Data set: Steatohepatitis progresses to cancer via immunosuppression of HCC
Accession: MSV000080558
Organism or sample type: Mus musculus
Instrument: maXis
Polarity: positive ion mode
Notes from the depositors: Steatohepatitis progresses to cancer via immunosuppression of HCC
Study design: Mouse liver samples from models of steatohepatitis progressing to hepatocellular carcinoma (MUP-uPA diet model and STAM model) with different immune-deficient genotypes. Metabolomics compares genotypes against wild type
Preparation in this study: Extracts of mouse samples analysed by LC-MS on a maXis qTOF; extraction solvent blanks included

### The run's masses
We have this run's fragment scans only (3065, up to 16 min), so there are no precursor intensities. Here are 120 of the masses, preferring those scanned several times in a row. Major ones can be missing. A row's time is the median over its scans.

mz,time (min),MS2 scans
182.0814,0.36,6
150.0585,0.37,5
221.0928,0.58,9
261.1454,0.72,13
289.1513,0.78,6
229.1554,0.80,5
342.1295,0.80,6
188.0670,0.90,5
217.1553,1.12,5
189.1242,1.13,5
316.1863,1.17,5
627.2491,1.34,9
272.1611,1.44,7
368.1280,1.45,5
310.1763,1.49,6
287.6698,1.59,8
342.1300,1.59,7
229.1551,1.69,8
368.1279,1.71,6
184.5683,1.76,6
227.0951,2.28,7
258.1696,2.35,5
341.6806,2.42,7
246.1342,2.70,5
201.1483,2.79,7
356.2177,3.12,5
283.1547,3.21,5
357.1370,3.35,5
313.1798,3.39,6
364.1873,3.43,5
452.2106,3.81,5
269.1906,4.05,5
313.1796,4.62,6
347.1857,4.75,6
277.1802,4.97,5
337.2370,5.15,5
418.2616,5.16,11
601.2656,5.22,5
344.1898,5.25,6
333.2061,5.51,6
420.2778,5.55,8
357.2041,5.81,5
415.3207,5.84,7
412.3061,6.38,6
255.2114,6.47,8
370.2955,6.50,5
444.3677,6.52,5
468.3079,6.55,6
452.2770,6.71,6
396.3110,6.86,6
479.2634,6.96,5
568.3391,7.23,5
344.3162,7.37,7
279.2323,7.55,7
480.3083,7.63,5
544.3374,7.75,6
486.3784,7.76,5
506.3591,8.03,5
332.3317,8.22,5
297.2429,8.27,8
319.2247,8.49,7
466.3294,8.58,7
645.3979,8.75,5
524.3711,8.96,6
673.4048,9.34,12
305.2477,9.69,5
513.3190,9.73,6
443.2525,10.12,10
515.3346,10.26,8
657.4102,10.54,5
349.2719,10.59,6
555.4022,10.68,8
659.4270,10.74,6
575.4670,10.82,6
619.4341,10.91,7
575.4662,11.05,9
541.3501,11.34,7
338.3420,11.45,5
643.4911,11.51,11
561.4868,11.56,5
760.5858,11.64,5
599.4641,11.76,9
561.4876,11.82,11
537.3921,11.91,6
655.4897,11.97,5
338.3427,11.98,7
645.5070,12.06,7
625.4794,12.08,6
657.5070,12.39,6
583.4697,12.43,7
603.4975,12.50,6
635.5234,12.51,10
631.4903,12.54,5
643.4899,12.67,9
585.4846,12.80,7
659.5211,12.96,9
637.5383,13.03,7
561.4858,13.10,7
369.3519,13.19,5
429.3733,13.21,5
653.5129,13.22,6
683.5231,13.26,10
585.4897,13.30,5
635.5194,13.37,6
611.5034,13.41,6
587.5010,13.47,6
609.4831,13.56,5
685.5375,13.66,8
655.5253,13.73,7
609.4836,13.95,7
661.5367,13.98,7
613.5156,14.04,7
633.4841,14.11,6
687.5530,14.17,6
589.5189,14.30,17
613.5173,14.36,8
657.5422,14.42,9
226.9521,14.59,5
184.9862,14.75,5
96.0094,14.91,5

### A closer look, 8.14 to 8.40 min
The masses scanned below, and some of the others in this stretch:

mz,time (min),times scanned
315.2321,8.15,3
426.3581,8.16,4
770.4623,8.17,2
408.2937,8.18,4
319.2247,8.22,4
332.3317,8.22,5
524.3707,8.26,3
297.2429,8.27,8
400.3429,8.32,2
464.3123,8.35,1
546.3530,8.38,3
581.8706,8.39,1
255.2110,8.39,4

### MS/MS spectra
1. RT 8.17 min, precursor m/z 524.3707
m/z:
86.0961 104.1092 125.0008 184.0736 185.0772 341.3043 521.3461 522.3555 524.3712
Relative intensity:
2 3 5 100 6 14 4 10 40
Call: Composition C26H55NO7P+; not identified further. Class: Glycerophospholipids.
Annotated peaks: 125.0008: C2H6O4P+; 184.0736: C5H15NO4P+; 341.3043: C21H41O3+; 524.3712: precursor

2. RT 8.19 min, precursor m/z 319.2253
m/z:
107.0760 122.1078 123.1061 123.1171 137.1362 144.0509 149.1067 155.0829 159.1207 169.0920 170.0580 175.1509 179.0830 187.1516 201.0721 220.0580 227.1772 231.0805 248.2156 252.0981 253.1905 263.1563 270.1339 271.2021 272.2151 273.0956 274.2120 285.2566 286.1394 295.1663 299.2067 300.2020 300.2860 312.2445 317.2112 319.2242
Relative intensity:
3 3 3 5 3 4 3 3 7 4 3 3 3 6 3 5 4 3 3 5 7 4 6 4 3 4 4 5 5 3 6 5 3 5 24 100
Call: Tentative composition C18H32NaO3+. Another ion of the same compound would help confirm this.

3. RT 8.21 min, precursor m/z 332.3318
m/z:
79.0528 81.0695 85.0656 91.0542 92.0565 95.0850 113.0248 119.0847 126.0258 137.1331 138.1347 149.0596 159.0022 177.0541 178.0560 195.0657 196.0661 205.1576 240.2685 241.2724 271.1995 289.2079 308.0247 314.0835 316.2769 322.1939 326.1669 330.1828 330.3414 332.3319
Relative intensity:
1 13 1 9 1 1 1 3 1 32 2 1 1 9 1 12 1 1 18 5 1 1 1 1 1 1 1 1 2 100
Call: Tentative composition C23H42N+. Class: Benzene and substituted derivatives.
Annotated peaks: 81.0695: C6H9+; 91.0542: C7H7+; 95.0850: C7H11+; 119.0847: C9H11+; 137.1331: C10H17+; 240.2685: C16H34N+ (C7H8 lost); 332.3319: precursor

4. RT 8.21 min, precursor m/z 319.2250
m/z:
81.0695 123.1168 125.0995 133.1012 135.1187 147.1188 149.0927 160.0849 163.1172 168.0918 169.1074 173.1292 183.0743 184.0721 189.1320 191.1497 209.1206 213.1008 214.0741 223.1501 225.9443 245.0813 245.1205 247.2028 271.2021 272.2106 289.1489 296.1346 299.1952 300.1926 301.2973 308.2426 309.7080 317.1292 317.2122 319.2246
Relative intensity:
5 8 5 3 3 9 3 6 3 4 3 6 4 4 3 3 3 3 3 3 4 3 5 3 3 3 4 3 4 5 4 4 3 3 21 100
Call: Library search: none. Formula: undetermined. Low-mass fragments fit 133.1012 C10H13+, 123.1168 C9H15+, 81.0695 C6H9+.

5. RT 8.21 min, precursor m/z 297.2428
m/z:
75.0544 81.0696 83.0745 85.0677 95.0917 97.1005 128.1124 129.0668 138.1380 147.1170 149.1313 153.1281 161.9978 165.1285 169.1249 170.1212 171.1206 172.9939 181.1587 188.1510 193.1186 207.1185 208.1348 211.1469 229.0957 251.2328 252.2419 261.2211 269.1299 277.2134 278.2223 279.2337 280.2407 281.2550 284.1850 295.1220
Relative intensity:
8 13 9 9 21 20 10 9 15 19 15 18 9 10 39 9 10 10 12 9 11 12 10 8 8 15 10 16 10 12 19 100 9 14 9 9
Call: Composition C18H33O3+; not identified further.

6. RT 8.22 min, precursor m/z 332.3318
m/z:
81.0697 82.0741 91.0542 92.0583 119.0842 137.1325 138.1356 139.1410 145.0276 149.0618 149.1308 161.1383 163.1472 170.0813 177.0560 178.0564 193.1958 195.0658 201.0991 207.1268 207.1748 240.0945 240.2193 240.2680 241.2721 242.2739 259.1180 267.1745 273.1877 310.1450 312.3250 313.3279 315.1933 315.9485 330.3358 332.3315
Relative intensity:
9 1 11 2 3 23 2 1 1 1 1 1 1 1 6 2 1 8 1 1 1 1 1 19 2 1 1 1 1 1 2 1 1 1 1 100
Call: Tentative composition C23H42N+. Class: Benzene and substituted derivatives.
Annotated peaks: 81.0697: C6H9+; 91.0542: C7H7+; 137.1325: C10H17+; 240.2680: C16H34N+ (C7H8 lost); 332.3315: precursor

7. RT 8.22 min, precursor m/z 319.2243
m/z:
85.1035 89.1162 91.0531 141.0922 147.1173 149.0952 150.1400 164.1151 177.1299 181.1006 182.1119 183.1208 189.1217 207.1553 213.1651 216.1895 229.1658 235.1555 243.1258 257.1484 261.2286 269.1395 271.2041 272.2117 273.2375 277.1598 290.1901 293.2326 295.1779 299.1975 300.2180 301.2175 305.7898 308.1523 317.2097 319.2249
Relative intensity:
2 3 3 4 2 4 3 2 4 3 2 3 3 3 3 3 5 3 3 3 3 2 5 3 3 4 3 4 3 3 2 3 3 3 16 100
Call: Composition C18H32NaO3+; not identified further. Another ion of the same compound would help confirm this.

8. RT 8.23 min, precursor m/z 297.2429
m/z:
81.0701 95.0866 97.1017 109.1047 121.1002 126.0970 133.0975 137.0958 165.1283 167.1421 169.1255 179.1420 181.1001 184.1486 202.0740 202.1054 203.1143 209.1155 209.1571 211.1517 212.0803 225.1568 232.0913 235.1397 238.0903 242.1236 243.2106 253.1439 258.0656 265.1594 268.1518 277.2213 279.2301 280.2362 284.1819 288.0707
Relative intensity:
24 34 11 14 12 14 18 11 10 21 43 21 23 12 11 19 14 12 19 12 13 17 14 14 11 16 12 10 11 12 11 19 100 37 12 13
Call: Tentative composition C18H33O3+. Much of the strong signal is not assigned to this ion.

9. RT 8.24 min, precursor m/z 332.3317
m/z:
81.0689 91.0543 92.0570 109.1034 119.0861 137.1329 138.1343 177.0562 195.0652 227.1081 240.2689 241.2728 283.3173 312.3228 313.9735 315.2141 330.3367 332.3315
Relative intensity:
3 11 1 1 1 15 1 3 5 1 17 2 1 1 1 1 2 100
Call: Tentative composition C23H42N+. Class: Benzene and substituted derivatives.
Annotated peaks: 91.0543: C7H7+; 137.1329: C10H17+; 240.2689: C16H34N+ (C7H8 lost); 332.3315: precursor

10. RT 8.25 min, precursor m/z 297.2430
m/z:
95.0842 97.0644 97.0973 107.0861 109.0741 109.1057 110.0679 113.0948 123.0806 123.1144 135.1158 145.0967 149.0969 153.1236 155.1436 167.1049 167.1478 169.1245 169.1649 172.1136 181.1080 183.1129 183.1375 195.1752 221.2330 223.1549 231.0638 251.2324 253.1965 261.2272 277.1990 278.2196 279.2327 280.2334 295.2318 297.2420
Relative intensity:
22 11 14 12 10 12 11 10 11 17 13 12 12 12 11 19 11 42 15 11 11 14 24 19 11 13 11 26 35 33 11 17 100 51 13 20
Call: Composition C18H33O3+; not identified further. Much of the strong signal is not assigned to this ion.

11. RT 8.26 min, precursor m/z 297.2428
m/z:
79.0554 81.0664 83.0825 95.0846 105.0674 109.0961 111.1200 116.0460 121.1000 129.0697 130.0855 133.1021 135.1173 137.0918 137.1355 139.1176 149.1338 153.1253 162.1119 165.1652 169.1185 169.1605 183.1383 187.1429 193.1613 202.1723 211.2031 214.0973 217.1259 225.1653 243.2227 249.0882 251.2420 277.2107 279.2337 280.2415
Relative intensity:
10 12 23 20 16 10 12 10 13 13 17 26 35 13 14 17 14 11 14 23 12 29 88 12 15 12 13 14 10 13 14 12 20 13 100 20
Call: Composition C18H33O3+; not identified further.

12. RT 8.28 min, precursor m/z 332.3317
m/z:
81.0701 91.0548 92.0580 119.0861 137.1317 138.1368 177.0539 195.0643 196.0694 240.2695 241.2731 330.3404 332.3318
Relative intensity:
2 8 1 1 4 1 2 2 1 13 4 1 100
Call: Tentative composition C23H42N+. Class: Benzene and substituted derivatives.
Annotated peaks: 81.0701: C6H9+; 91.0548: C7H7+; 119.0861: C9H11+; 137.1317: C10H17+; 240.2695: C16H34N+ (C7H8 lost); 332.3318: precursor

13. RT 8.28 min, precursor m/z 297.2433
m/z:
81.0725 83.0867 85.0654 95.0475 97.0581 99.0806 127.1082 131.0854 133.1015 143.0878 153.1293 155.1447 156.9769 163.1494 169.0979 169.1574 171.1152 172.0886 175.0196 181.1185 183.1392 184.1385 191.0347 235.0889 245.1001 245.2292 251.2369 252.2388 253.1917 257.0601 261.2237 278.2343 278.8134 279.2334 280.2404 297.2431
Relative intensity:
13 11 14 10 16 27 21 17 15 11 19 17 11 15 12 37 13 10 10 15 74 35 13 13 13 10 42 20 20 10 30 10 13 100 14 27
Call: Tentative composition C18H33O3+.

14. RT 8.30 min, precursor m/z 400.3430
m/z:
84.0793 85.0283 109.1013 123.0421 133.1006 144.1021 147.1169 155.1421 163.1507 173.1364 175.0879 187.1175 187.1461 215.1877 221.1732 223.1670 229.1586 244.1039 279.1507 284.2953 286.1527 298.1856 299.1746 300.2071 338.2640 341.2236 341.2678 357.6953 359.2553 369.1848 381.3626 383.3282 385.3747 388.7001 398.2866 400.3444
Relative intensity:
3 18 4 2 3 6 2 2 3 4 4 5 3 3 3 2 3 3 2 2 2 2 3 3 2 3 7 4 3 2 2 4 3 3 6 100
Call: acylcarnitine; CAR 16:0; C23H45NO4; [M+H]+.
Annotated peaks: 85.0283: C4H5O2+; 109.1013: C8H13+; 133.1006: C10H13+; 144.1021: C7H14NO2+; 147.1169: C11H15+; 155.1421: C10H19O+; 284.2953: C18H38NO+; 341.2678: C20H37O4+ (C3H9N lost); 400.3444: precursor

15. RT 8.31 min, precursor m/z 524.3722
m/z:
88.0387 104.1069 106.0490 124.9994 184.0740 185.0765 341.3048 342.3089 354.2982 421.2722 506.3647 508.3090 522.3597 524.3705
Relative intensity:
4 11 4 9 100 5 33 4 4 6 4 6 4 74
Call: LPC 18:0, C26H54NO7P, [M+H]+; lysophosphatidylcholine by its class-specific fragments. Branching and the place of the chain on the backbone are not determined.
Annotated peaks: 104.1069: C5H14NO+; 124.9994: C2H6O4P+; 184.0740: C5H15NO4P+; 341.3048: C21H41O3+; 421.2722: C21H42O6P+; 524.3705: precursor

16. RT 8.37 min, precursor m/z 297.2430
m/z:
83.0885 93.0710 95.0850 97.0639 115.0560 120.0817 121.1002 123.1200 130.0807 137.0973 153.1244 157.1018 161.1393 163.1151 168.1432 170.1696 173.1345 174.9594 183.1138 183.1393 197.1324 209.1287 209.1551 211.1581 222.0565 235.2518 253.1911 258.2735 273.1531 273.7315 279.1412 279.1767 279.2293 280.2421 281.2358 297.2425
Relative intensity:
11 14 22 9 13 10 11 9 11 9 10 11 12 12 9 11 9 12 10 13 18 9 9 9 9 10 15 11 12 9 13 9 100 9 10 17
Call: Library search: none. Formula: undetermined. Low-mass fragments fit 95.0850 C7H11+.

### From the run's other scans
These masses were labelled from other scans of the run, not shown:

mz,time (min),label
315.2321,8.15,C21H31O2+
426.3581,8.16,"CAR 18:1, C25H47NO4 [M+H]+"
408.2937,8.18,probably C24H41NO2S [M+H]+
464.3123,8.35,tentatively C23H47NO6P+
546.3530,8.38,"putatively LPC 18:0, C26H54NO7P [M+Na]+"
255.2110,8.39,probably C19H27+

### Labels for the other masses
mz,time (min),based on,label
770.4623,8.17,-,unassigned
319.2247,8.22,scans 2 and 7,tentatively C18H32NaO3+
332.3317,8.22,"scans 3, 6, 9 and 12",tentatively C23H42N+
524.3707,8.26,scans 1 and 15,"LPC 18:0, C26H54NO7P [M+H]+"
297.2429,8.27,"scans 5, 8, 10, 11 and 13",probably C18H33O3+
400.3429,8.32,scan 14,"CAR 16:0, C23H45NO4 [M+H]+"
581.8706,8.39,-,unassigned